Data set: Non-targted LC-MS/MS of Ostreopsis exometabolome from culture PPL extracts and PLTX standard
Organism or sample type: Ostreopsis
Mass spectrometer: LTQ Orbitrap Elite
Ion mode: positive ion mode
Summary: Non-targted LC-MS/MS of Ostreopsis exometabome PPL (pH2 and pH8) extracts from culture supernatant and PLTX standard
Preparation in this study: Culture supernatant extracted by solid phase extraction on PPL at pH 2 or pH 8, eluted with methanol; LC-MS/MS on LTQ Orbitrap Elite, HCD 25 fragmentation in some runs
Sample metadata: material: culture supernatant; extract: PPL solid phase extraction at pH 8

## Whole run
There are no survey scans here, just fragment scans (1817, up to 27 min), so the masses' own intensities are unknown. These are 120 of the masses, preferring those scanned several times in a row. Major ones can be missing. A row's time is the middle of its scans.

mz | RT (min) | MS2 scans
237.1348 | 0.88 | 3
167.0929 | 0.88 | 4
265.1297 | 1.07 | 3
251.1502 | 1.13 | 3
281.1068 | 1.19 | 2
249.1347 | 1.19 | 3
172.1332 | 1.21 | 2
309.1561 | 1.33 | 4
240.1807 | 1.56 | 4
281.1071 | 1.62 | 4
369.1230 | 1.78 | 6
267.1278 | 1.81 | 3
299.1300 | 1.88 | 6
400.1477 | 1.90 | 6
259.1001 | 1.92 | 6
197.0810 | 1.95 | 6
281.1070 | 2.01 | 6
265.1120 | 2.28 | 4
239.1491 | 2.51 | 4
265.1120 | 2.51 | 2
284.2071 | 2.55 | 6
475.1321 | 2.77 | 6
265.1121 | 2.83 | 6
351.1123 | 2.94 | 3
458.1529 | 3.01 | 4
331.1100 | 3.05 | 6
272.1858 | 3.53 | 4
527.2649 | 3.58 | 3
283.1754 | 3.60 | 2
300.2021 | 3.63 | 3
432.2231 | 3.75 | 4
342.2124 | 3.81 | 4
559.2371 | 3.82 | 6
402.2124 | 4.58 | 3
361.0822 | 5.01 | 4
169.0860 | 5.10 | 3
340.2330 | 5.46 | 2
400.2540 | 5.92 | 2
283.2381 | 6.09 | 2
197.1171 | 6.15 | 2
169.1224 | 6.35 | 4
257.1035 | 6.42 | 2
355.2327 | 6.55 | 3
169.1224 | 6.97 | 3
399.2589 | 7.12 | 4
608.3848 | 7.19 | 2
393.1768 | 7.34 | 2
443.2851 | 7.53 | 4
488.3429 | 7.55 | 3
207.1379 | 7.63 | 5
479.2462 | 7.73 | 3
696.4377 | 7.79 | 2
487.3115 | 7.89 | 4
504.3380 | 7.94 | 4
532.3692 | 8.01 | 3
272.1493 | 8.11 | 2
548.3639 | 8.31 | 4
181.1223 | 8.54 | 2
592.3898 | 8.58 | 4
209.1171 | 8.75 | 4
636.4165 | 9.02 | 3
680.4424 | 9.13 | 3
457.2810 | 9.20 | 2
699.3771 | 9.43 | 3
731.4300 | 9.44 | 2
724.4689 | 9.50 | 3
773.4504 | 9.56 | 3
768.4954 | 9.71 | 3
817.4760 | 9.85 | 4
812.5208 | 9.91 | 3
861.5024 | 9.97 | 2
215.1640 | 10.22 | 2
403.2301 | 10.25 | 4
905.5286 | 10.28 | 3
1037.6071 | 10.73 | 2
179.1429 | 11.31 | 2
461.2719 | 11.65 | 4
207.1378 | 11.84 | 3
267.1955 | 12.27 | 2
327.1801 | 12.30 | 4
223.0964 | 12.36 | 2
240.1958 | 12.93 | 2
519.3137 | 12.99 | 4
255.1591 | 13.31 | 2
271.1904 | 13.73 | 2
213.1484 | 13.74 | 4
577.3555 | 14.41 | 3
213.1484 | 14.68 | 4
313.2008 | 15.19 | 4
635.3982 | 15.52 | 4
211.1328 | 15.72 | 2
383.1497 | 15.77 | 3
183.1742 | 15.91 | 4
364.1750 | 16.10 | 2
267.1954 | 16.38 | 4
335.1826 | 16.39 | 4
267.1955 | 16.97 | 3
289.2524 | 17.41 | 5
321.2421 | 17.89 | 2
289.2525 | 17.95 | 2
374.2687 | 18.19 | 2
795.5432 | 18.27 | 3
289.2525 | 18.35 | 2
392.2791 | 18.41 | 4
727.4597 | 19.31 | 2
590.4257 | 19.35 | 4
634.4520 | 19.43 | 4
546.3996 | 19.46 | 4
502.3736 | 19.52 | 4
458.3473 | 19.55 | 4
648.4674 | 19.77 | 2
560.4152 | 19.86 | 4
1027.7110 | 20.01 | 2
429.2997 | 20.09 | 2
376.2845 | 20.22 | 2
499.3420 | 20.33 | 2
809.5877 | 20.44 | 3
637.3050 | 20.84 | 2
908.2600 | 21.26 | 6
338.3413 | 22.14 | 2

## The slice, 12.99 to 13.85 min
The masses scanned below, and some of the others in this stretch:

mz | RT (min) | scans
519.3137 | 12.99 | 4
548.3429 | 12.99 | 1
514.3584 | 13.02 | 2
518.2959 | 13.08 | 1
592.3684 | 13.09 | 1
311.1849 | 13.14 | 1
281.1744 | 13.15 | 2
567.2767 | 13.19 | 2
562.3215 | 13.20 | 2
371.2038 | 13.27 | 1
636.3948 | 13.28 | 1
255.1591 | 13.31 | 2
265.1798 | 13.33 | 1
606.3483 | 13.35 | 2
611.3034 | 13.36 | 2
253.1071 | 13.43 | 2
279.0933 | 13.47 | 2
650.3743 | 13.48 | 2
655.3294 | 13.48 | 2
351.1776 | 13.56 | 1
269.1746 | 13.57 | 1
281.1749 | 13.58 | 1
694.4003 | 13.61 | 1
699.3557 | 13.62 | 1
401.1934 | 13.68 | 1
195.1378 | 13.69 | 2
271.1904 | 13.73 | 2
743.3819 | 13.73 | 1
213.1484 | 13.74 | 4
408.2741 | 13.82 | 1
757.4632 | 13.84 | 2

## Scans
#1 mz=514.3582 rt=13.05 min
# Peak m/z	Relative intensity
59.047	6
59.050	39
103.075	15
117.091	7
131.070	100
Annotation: C24H52NO10+; most likely C24H48O10 as [M+NH4]+. No structure assigned.
Peak formulas, by exact mass: 59.050: C3H7O+ | 103.075: C5H11O2+ | 117.091: C6H13O2+ | 131.070: C6H11O3+
Candidates for C24H48O10 [M+NH4]+, with the chance of each: CC(O)COC(C)COC(C)COC(C)COC(C)COC(C)COC(C)COC(C)C(=O)O (in silico) (13%) | CC(O)COC(C)COC(C)COC(C)COC(C)COC(C)COC(C)COCCC(=O)O (10%) | CC(O)COC(C)COC(C)COC(C)C(=O)OC(C)COC(C)COC(C)COC(C)CO (4%) | not listed (73%)

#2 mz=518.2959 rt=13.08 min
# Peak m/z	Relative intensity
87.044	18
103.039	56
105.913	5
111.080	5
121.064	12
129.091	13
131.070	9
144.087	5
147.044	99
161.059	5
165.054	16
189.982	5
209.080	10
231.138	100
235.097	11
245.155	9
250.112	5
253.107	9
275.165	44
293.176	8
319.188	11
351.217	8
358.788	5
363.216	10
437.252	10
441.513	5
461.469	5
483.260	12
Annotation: C25H44NO10+; most likely C25H40O10 as [M+NH4]+. No structure assigned.
Peak formulas, by exact mass: 87.044: C4H7O2+ | 103.039: C4H7O3+ | 111.080: C7H11O+ | 121.064: C8H9O+ | 129.091: C7H13O2+ | 131.070: C6H11O3+ | 147.044: C9H7O2+ | 161.059: C10H9O2+ | 165.054: C9H9O3+ | 209.080: C11H13O4+ | 231.138: C15H19O2+ | 253.107: C13H17O5+ | 351.217: C20H31O5+ (loss of C5H13NO5) | 437.252: C24H37O7+

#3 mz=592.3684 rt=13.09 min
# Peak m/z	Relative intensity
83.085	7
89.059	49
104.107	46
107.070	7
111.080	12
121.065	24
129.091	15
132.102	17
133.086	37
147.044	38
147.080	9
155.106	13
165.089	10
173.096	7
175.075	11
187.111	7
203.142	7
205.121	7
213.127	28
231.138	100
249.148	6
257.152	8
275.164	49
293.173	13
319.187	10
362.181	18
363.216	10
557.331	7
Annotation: Ion formula probably C29H54NO11+.
Peak formulas, by exact mass: 83.085: C6H11+ | 89.059: C4H9O2+ | 107.070: C4H11O3+ | 111.080: C7H11O+ | 121.065: C8H9O+ | 129.091: C7H13O2+ | 133.086: C6H13O3+ | 147.044: C9H7O2+ | 147.080: C10H11O+ | 155.106: C9H15O2+ | 173.096: C12H13O+ | 175.075: C11H11O2+ | 187.111: C13H15O+ | 205.121: C13H17O2+ | 213.127: C15H17O+ | 231.138: C15H19O2+ | 249.148: C15H21O3+ | 257.152: C17H21O2+ | 275.164: C17H23O3+ | 362.181: C16H28NO8+ | 557.331: C29H49O10+ (loss of H2O + NH3)

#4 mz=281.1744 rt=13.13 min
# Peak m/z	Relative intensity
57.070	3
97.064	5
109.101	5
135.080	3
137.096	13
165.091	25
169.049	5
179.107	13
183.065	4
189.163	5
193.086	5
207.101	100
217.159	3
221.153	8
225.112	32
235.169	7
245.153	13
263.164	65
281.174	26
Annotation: C16H25O4+; most likely C16H24O4 as [M+H]+. No structure assigned.
Peak formulas, by exact mass: 97.064: C6H9O+ (loss of C10H16O3) | 109.101: C8H13+ (loss of C8H12O4) | 137.096: C9H13O+ (loss of C7H12O3) | 165.091: C10H13O2+ (loss of C6H12O2) | 169.049: C8H9O4+ (loss of C8H16) | 179.107: C11H15O2+ (loss of C5H10O2) | 189.163: C14H21+ (loss of C2H4O4) | 193.086: C11H13O3+ (loss of C5H12O) | 207.101: C12H15O3+ (loss of C4H10O) | 221.153: C14H21O2+ (loss of C2H4O2) | 225.112: C12H17O4+ (loss of C4H8) | 235.169: C15H23O2+ (loss of CH2O2) | 245.153: C16H21O2+ (loss of 2 H2O) | 263.164: C16H23O3+ (loss of H2O) | 281.174: C16H25O4+ (precursor)

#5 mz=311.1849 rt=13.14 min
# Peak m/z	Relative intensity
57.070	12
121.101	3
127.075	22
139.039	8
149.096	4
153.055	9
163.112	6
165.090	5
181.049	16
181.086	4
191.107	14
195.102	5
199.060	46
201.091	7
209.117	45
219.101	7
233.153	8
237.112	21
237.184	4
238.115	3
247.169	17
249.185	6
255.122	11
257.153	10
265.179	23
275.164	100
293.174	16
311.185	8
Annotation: Composition C17H27O5+; not identified further.
Peak formulas, by exact mass: 57.070: C4H9+ | 127.075: C7H11O2+ (loss of C10H16O3) | 139.039: C7H7O3+ (loss of C10H20O2) | 149.096: C10H13O+ (loss of C7H14O4) | 153.055: C8H9O3+ (loss of C9H18O2) | 163.112: C11H15O+ (loss of C6H12O4) | 165.090: C10H13O2+ (loss of C7H14O3) | 181.049: C9H9O4+ (loss of C8H18O) | 191.107: C12H15O2+ (loss of C5H12O3) | 195.102: C11H15O3+ (loss of C6H12O2) | 199.060: C9H11O5+ (loss of C8H16) | 209.117: C12H17O3+ (loss of C5H10O2) | 233.153: C15H21O2+ (loss of C2H6O3) | 237.112: C13H17O4+ (loss of C4H10O) | 247.169: C16H23O2+ (loss of CH2O2 + H2O) | 249.185: C16H25O2+ (loss of CH2O3) | 255.122: C13H19O5+ (loss of C4H8) | 257.153: C17H21O2+ (loss of 3 H2O) | 265.179: C16H25O3+ (loss of CH2O2) | 275.164: C17H23O3+ (loss of 2 H2O) | 293.174: C17H25O4+ (loss of H2O) | 311.185: C17H27O5+ (precursor)

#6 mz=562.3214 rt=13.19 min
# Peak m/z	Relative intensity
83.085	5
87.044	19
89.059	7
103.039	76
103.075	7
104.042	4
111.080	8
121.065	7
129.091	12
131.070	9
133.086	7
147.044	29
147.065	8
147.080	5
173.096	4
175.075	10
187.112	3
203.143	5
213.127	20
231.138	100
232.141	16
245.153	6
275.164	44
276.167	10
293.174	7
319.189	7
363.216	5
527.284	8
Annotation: C27H48NO11+; most likely C27H44O11 as [M+NH4]+. No structure assigned.
Peak formulas, by exact mass: 83.085: C6H11+ | 87.044: C4H7O2+ | 89.059: C4H9O2+ | 103.039: C4H7O3+ | 103.075: C5H11O2+ | 111.080: C7H11O+ | 121.065: C8H9O+ | 129.091: C7H13O2+ | 131.070: C6H11O3+ | 133.086: C6H13O3+ | 147.044: C9H7O2+ | 147.065: C6H11O4+ | 147.080: C10H11O+ | 173.096: C12H13O+ | 175.075: C11H11O2+ | 203.143: C14H19O+ | 213.127: C15H17O+ | 231.138: C15H19O2+ | 245.153: C16H21O2+ | 275.164: C17H23O3+ | 293.174: C17H25O4+ | 527.284: C27H43O10+ (loss of H2O + NH3)

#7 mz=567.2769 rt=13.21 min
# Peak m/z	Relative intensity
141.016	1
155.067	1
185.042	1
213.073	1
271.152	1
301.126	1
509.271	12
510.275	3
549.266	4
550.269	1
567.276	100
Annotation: Appears at about the same time as scan 6, and the two masses fit one molecule, C27H44O11, as [M+NH4]+ there and [M+Na]+ here. That would make the ion C27H44NaO11+.
Peak formulas, by exact mass: 141.016: C4H6NaO4+ | 155.067: C6H12NaO3+ | 185.042: C6H10NaO5+ | 213.073: C8H14NaO5+ | 271.152: C12H24NaO5+ | 301.126: C12H22NaO7+ | 509.271: C25H42NaO9+ (loss of C2H2O2) | 549.266: C27H42NaO10+ (loss of H2O) | 567.276: C27H44NaO11+ (precursor)
Candidates for C27H44O11 [M+Na]+, with the chance of each: CC12CCC(C3(O)OC(C(=O)O)C(O)C(O)C3O)CC1CCC1C2C(O)CC2(C)C1CCC2(O)C(O)CO (10%) | not listed (90%)

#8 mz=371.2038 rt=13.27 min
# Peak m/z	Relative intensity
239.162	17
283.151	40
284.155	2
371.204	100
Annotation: C17H32NaO7+; most likely C17H32O7 as [M+Na]+. No structure assigned.
Peak formulas, by exact mass: 239.162: C12H24NaO3+ (loss of C5H8O4) | 283.151: C13H24NaO5+ (loss of C4H8O2) | 371.204: C17H32NaO7+ (precursor)

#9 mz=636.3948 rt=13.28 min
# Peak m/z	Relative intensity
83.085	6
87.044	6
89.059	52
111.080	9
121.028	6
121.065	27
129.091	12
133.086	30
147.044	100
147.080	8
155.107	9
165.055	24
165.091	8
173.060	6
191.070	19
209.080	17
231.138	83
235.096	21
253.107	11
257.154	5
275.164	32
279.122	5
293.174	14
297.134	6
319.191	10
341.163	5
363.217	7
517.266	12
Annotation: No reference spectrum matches. No confident formula. Small ions: 155.107 C9H15O2+, 133.086 C6H13O3+, 129.091 C7H13O2+, 121.065 C8H9O+, 111.080 C7H11O+, 89.059 C4H9O2+, 87.044 C4H7O2+, 83.085 C6H11+. Often a marker: 133.086 (polyethylene glycol unit), 89.059 (polyethylene glycol unit); isomers are possible.

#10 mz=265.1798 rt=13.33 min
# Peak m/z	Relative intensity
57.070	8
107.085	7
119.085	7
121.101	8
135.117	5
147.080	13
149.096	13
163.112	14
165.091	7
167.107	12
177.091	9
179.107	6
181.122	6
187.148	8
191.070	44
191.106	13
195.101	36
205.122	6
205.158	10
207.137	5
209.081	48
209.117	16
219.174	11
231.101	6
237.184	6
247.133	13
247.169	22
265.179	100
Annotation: Composition C16H25O3+; not identified further.
Peak formulas, by exact mass: 57.070: C4H9+ | 107.085: C8H11+ (loss of C8H14O3) | 119.085: C9H11+ (loss of C7H14O3) | 121.101: C9H13+ (loss of C7H12O3) | 135.117: C10H15+ (loss of C6H10O3) | 147.080: C10H11O+ (loss of C6H14O2) | 149.096: C10H13O+ (loss of C6H12O2) | 163.112: C11H15O+ (loss of C5H10O2) | 165.091: C10H13O2+ (loss of C6H12O) | 167.107: C10H15O2+ (loss of C6H10O) | 177.091: C11H13O2+ (loss of C5H12O) | 179.107: C11H15O2+ (loss of C5H10O) | 181.122: C11H17O2+ (loss of C5H8O) | 187.148: C14H19+ (loss of C2H6O3) | 191.106: C12H15O2+ (loss of C4H10O) | 195.101: C11H15O3+ (loss of C5H10) | 205.122: C13H17O2+ (loss of C3H8O) | 205.158: C14H21O+ (loss of C2H4O2) | 207.137: C13H19O2+ (loss of C3H6O) | 209.117: C12H17O3+ (loss of C4H8) | 219.174: C15H23O+ (loss of CH2O2) | 237.184: C15H25O2+ (loss of CO) | 247.169: C16H23O2+ (loss of H2O) | 265.179: C16H25O3+ (precursor)

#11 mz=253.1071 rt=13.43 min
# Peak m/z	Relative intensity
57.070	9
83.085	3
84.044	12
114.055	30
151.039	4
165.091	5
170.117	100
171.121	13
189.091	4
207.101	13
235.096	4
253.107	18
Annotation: Ion formula probably C13H17O5+. This spectrum alone may not be enough to confirm it. Much of the strong signal is not assigned to this ion.

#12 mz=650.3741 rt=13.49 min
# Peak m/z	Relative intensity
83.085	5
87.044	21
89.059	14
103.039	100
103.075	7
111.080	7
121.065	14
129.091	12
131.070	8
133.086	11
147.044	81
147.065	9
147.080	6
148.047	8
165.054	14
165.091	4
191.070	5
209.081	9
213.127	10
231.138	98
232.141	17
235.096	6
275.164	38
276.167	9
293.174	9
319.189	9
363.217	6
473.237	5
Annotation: C31H56NO13+; most likely C31H52O13 as [M+NH4]+. No structure assigned.
Peak formulas, by exact mass: 83.085: C6H11+ | 87.044: C4H7O2+ | 89.059: C4H9O2+ | 103.039: C4H7O3+ | 103.075: C5H11O2+ | 111.080: C7H11O+ | 121.065: C8H9O+ | 129.091: C7H13O2+ | 131.070: C6H11O3+ | 133.086: C6H13O3+ | 147.044: C9H7O2+ | 147.065: C6H11O4+ | 147.080: C10H11O+ | 165.054: C9H9O3+ | 165.091: C10H13O2+ | 191.070: C11H11O3+ | 209.081: C11H13O4+ | 213.127: C15H17O+ | 231.138: C15H19O2+ | 235.096: C13H15O4+ | 275.164: C17H23O3+ | 293.174: C17H25O4+ | 319.189: C19H27O4+ | 473.237: C23H37O10+ (loss of C8H19NO3)

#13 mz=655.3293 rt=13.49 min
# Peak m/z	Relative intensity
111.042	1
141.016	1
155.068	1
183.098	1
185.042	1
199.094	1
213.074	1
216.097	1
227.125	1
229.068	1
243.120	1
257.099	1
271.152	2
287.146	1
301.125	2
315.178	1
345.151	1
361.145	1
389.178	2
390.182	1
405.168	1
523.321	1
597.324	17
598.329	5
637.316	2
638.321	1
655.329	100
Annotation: Elutes with scan 12, and together they fit one molecule, C31H52O13, as [M+NH4]+ there and [M+Na]+ here. That would make the ion C31H52NaO13+.
Peak formulas, by exact mass: 141.016: C4H6NaO4+ | 155.068: C6H12NaO3+ | 185.042: C6H10NaO5+ | 199.094: C8H16NaO4+ | 213.074: C8H14NaO5+ | 227.125: C10H20NaO4+ | 229.068: C8H14NaO6+ | 243.120: C10H20NaO5+ | 271.152: C12H24NaO5+ | 287.146: C12H24NaO6+ | 301.125: C12H22NaO7+ | 345.151: C14H26NaO8+ | 389.178: C16H30NaO9+ | 597.324: C29H50NaO11+ (loss of C2H2O2) | 655.329: C31H52NaO13+ (precursor)

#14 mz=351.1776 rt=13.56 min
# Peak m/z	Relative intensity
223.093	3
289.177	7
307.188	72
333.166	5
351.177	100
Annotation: C17H28NaO6+; most likely C17H28O6 as [M+Na]+. No structure assigned.
Peak formulas, by exact mass: 223.093: C10H16NaO4+ (loss of C7H12O2) | 289.177: C16H26NaO3+ (loss of CH2O3) | 307.188: C16H28NaO4+ (loss of CO2) | 333.166: C17H26NaO5+ (loss of H2O) | 351.177: C17H28NaO6+ (precursor)

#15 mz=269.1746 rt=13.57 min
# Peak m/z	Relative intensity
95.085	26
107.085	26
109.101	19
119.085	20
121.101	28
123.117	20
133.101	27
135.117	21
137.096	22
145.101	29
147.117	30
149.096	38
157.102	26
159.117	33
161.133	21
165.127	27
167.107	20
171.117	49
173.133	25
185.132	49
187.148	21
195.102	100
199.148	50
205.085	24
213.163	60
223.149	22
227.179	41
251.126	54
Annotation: C15H25O4+; most likely C15H24O4 as [M+H]+. No structure assigned.
Peak formulas, by exact mass: 95.085: C7H11+ (loss of C8H14O4) | 107.085: C8H11+ (loss of C7H14O4) | 109.101: C8H13+ (loss of C7H12O4) | 119.085: C9H11+ (loss of C6H14O4) | 121.101: C9H13+ (loss of C6H12O4) | 123.117: C9H15+ (loss of C6H10O4) | 133.101: C10H13+ (loss of C5H12O4) | 135.117: C10H15+ (loss of C5H10O4) | 137.096: C9H13O+ (loss of C6H12O3) | 145.101: C11H13+ | 147.117: C11H15+ (loss of C4H10O4) | 149.096: C10H13O+ (loss of C5H12O3) | 157.102: C12H13+ | 159.117: C12H15+ | 161.133: C12H17+ (loss of C3H8O4) | 165.127: C11H17O+ (loss of C4H8O3) | 167.107: C10H15O2+ (loss of C5H10O2) | 171.117: C13H15+ | 173.133: C13H17+ | 185.132: C14H17+ | 187.148: C14H19+ | 195.102: C11H15O3+ (loss of C4H10O)

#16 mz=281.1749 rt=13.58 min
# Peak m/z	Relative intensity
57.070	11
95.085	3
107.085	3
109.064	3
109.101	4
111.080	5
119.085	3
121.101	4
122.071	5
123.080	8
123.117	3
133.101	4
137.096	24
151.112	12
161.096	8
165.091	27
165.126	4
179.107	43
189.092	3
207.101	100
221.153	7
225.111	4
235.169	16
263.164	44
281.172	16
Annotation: Composition C16H25O4+; not identified further.
Peak formulas, by exact mass: 57.070: C4H9+ | 109.101: C8H13+ (loss of C8H12O4) | 111.080: C7H11O+ (loss of C9H14O3) | 123.080: C8H11O+ (loss of C8H14O3) | 133.101: C10H13+ (loss of C6H12O4) | 137.096: C9H13O+ (loss of C7H12O3) | 151.112: C10H15O+ (loss of C6H10O3) | 161.096: C11H13O+ (loss of C5H12O3) | 165.091: C10H13O2+ (loss of C6H12O2) | 179.107: C11H15O2+ (loss of C5H10O2) | 207.101: C12H15O3+ (loss of C4H10O) | 221.153: C14H21O2+ (loss of C2H4O2) | 235.169: C15H23O2+ (loss of CH2O2) | 263.164: C16H23O3+ (loss of H2O) | 281.172: C16H25O4+ (precursor)

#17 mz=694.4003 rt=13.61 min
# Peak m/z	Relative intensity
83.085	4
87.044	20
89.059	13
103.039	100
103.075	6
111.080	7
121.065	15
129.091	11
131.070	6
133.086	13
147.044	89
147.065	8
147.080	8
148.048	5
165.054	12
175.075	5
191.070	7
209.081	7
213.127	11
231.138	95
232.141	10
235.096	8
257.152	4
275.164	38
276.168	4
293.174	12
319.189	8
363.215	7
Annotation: C33H60NO14+; most likely C33H56O14 as [M+NH4]+. No structure assigned.
Peak formulas, by exact mass: 87.044: C4H7O2+ | 89.059: C4H9O2+ | 103.039: C4H7O3+ | 103.075: C5H11O2+ | 111.080: C7H11O+ | 121.065: C8H9O+ | 129.091: C7H13O2+ | 131.070: C6H11O3+ | 133.086: C6H13O3+ | 147.044: C9H7O2+ | 147.065: C6H11O4+ | 147.080: C10H11O+ | 165.054: C9H9O3+ | 175.075: C11H11O2+ | 191.070: C11H11O3+ | 209.081: C11H13O4+ | 213.127: C15H17O+ | 231.138: C15H19O2+ | 235.096: C13H15O4+ | 275.164: C17H23O3+ | 293.174: C17H25O4+ | 319.189: C19H27O4+ | 363.215: C21H31O5+

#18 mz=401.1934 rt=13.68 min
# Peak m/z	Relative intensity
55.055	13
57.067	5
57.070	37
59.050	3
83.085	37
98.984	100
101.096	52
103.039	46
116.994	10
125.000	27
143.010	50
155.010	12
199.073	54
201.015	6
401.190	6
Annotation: C16H34O9P+; most likely C16H33O9P as [M+H]+. No structure assigned. Likely class: Organic phosphoric acids and derivatives.
Peak formulas, by exact mass: 55.055: C4H7+ | 57.070: C4H9+ | 83.085: C6H11+ | 98.984: H4O4P+ | 101.096: C6H13O+ | 103.039: C4H7O3+ | 125.000: C2H6O4P+ | 143.010: C2H8O5P+ | 155.010: C3H8O5P+ | 199.073: C6H16O5P+ | 201.015: C4H10O7P+ | 401.190: C16H34O9P+ (precursor)
Candidates for C16H33O9P [M+H]+, with the chance of each: CCCCOCCOP(=O)(OCCOCCCC)OCCOCC(=O)O (in silico) (19%) | not listed (81%)

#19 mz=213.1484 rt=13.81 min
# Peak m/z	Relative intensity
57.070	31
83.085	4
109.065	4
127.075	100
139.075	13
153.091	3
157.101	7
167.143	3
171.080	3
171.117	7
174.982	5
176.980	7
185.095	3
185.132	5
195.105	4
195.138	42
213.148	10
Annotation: Composition C12H21O3+; not identified further.
Peak formulas, by exact mass: 57.070: C4H9+ (loss of C8H12O3) | 127.075: C7H11O2+ (loss of C5H10O) | 139.075: C8H11O2+ (loss of C4H10O) | 195.138: C12H19O2+ (loss of H2O) | 213.148: C12H21O3+ (precursor)

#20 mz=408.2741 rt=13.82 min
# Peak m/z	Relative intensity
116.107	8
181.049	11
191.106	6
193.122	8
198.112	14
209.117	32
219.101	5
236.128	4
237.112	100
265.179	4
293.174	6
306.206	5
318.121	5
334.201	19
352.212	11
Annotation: C23H38NO5+; most likely C23H37NO5 as [M+H]+. No structure assigned.
Peak formulas, by exact mass: 116.107: C6H14NO+ | 181.049: C9H9O4+ | 191.106: C12H15O2+ | 193.122: C12H17O2+ | 198.112: C10H16NO3+ | 209.117: C12H17O3+ (loss of C11H21NO2) | 219.101: C13H15O3+ (loss of C10H23NO2) | 236.128: C13H18NO3+ (loss of C10H20O2) | 237.112: C13H17O4+ (loss of C10H21NO) | 265.179: C16H25O3+ (loss of C7H13NO2) | 293.174: C17H25O4+ (loss of C6H13NO) | 306.206: C18H28NO3+ (loss of C5H10O2) | 334.201: C19H28NO4+ (loss of C4H10O) | 352.212: C19H30NO5+ (loss of C4H8)

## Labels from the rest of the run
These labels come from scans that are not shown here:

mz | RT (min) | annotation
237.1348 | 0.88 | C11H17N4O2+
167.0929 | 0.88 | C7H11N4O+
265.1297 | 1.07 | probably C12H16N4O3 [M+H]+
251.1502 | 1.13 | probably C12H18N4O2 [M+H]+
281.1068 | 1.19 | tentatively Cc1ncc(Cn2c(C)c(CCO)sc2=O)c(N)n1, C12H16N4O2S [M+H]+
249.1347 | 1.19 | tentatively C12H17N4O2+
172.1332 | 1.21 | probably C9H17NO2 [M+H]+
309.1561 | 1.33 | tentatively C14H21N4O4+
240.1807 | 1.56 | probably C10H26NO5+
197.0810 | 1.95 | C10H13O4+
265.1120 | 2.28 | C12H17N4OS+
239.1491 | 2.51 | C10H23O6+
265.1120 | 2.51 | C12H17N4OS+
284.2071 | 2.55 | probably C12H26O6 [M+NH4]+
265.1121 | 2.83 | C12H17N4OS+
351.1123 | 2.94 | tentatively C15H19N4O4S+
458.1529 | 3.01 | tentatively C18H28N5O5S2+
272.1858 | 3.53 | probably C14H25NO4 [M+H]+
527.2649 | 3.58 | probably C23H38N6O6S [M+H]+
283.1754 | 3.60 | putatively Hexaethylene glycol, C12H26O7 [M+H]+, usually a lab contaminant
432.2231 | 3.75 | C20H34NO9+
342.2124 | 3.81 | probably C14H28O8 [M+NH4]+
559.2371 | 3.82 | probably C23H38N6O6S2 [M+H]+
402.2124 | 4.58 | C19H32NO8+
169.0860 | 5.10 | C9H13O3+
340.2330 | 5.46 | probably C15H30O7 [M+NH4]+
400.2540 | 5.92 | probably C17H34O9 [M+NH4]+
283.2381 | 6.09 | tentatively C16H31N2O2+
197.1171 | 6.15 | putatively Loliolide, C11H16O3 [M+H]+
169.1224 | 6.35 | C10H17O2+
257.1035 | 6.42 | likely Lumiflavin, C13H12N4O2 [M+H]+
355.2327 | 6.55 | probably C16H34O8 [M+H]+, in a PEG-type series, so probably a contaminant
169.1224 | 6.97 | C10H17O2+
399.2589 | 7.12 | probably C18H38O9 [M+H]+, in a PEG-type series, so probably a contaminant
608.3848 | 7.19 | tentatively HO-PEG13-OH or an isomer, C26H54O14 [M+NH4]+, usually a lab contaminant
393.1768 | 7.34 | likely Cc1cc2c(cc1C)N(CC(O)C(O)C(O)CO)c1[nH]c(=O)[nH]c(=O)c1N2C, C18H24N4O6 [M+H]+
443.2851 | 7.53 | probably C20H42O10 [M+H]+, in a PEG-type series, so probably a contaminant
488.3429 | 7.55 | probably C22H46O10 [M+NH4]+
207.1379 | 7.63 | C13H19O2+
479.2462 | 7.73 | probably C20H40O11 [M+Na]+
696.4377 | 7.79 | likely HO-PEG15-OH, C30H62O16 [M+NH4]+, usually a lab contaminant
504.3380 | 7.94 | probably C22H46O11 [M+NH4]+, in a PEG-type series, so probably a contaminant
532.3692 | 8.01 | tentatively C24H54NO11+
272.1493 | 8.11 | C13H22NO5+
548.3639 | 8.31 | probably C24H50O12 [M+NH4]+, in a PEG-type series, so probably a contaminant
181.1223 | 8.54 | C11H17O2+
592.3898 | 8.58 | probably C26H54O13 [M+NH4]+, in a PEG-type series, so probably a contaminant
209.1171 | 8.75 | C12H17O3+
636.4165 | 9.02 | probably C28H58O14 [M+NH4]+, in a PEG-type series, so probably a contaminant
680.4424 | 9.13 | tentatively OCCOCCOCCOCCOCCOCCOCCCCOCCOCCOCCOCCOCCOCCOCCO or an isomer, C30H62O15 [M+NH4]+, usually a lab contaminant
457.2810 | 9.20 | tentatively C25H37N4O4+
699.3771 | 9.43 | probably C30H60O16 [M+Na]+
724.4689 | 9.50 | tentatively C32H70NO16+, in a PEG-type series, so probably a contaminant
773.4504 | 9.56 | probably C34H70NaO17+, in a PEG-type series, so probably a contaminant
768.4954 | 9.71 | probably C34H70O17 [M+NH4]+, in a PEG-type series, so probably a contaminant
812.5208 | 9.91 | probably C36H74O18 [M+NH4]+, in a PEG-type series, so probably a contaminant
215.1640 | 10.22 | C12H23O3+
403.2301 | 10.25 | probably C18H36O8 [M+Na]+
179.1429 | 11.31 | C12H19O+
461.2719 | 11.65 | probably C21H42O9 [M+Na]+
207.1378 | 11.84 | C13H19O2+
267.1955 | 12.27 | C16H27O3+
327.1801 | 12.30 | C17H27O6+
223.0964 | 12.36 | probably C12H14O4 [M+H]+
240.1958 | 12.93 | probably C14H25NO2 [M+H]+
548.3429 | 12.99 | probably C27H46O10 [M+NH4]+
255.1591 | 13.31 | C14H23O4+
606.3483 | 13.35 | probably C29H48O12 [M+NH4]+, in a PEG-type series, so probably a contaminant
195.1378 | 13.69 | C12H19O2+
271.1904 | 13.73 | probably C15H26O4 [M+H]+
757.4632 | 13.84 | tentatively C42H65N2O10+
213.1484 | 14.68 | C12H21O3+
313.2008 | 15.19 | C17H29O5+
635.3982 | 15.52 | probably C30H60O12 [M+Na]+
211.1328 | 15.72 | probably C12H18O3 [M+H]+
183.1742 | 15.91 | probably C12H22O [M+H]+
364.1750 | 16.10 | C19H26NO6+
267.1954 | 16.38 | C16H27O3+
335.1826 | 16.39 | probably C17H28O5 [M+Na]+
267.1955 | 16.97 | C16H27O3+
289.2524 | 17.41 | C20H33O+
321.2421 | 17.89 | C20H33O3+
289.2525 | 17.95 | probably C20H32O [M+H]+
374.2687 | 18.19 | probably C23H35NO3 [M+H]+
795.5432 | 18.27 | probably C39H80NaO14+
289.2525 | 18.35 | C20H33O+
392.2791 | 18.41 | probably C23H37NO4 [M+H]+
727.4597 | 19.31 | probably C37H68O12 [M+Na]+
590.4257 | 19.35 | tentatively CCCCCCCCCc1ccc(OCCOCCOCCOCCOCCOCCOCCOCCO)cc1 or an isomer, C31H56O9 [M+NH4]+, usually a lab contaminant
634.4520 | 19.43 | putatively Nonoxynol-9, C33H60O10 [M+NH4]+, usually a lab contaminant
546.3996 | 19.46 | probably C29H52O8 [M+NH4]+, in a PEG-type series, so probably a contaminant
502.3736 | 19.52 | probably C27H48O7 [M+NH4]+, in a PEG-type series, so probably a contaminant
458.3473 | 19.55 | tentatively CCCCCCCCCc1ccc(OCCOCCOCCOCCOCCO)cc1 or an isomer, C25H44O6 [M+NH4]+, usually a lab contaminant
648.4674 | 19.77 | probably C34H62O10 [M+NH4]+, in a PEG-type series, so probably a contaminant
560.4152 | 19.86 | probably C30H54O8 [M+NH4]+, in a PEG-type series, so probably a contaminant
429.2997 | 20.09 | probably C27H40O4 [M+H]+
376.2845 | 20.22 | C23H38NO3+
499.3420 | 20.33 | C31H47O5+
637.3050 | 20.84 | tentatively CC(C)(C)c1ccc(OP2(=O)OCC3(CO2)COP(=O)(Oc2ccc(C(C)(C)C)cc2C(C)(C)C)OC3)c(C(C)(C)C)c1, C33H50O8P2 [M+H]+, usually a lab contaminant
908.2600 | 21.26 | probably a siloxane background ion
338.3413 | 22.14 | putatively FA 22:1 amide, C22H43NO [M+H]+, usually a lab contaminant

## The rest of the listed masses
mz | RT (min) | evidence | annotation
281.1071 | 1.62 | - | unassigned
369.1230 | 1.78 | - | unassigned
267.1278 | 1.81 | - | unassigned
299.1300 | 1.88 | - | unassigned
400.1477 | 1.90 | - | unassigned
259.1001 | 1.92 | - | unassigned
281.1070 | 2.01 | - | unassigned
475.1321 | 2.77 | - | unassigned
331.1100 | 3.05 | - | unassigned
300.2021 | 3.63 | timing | probably [M+NH4]+ of the molecule that gives 283.1754 (putatively Hexaethylene glycol), usually a lab contaminant
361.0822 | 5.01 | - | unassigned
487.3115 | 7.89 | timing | probably [M+H]+ of the molecule that gives 504.3380 (C22H46O11), in a PEG-type series, so probably a contaminant
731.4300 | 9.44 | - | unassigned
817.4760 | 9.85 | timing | probably [M+Na]+ of the molecule that gives 812.5208 (C36H74O18), in a PEG-type series, so probably a contaminant
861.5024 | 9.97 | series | probably an ethoxylated polymer, in a series with steps of C2H4O
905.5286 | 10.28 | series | probably an ethoxylated polymer, in a series with steps of C2H4O
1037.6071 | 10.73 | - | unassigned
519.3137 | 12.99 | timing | probably [M+Na]+ of the molecule that gives 514.3584 (C24H48O10)
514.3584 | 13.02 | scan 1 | probably C24H48O10 [M+NH4]+
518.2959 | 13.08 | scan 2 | probably C25H40O10 [M+NH4]+, in a PEG-type series, so probably a contaminant
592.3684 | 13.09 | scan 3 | tentatively C29H54NO11+
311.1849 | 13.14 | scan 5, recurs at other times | C17H27O5+ (perhaps background, or a peak's tail)
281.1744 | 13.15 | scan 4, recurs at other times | probably C16H24O4 [M+H]+ (perhaps background, or a peak's tail)
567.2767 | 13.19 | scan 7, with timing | probably [M+Na]+ of the molecule that gives 562.3215 (C27H44O11), in a PEG-type series, so probably a contaminant
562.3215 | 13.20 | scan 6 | probably C27H44O11 [M+NH4]+, in a PEG-type series, so probably a contaminant
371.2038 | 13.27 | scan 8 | probably C17H32O7 [M+Na]+
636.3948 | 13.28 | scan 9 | unassigned
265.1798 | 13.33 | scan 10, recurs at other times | C16H25O3+ (perhaps background, or a peak's tail)
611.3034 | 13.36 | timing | probably [M+Na]+ of the molecule that gives 606.3483 (C29H48O12), in a PEG-type series, so probably a contaminant
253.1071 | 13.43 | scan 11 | tentatively C13H17O5+ (the spectrum may be mixed)
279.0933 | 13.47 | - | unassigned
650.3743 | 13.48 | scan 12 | probably C31H52O13 [M+NH4]+, in a PEG-type series, so probably a contaminant
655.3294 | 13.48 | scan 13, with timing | probably [M+Na]+ of the molecule that gives 650.3743 (C31H52O13), in a PEG-type series, so probably a contaminant
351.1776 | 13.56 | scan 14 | probably C17H28O6 [M+Na]+
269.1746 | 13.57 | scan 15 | probably C15H24O4 [M+H]+
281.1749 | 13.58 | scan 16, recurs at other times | C16H25O4+ (perhaps background, or a peak's tail)
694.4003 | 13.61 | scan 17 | probably C33H56O14 [M+NH4]+, in a PEG-type series, so probably a contaminant
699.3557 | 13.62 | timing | probably [M+Na]+ of the molecule that gives 694.4003 (C33H56O14), in a PEG-type series, so probably a contaminant
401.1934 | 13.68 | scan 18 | probably C16H33O9P [M+H]+
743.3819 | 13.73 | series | probably an ethoxylated polymer, in a series with steps of C2H4O
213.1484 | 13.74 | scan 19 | C12H21O3+
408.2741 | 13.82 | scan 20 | probably C23H37NO5 [M+H]+
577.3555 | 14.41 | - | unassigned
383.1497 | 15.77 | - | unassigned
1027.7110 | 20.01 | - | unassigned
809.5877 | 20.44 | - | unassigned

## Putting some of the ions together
- At 3.60 min, 2 masses probably come from one molecule, putatively Hexaethylene glycol (C12H26O7), usually a lab contaminant: 283.1754 [M+H]+ and 300.2021 [M+NH4]+.
- At 7.94 min, 2 masses probably come from one molecule, C22H46O11, in a PEG-type series, so probably a contaminant: 504.3380 [M+NH4]+ and 487.3115 [M+H]+.
- At 9.91 min, 2 masses probably come from one molecule, C36H74O18, in a PEG-type series, so probably a contaminant: 812.5208 [M+NH4]+ and 817.4760 [M+Na]+.
- At 13.02 min, 2 masses probably come from one molecule, C24H48O10: 514.3584 [M+NH4]+ and 519.3137 [M+Na]+.
- At 13.20 min, 2 masses probably come from one molecule, C27H44O11, in a PEG-type series, so probably a contaminant: 562.3215 [M+NH4]+ and 567.2767 [M+Na]+.
- At 13.35 min, 2 masses probably come from one molecule, C29H48O12, in a PEG-type series, so probably a contaminant: 606.3483 [M+NH4]+ and 611.3034 [M+Na]+.
- At 13.48 min, 2 masses probably come from one molecule, C31H52O13, in a PEG-type series, so probably a contaminant: 650.3743 [M+NH4]+ and 655.3294 [M+Na]+.
- At 13.61 min, 2 masses probably come from one molecule, C33H56O14, in a PEG-type series, so probably a contaminant: 694.4003 [M+NH4]+ and 699.3557 [M+Na]+.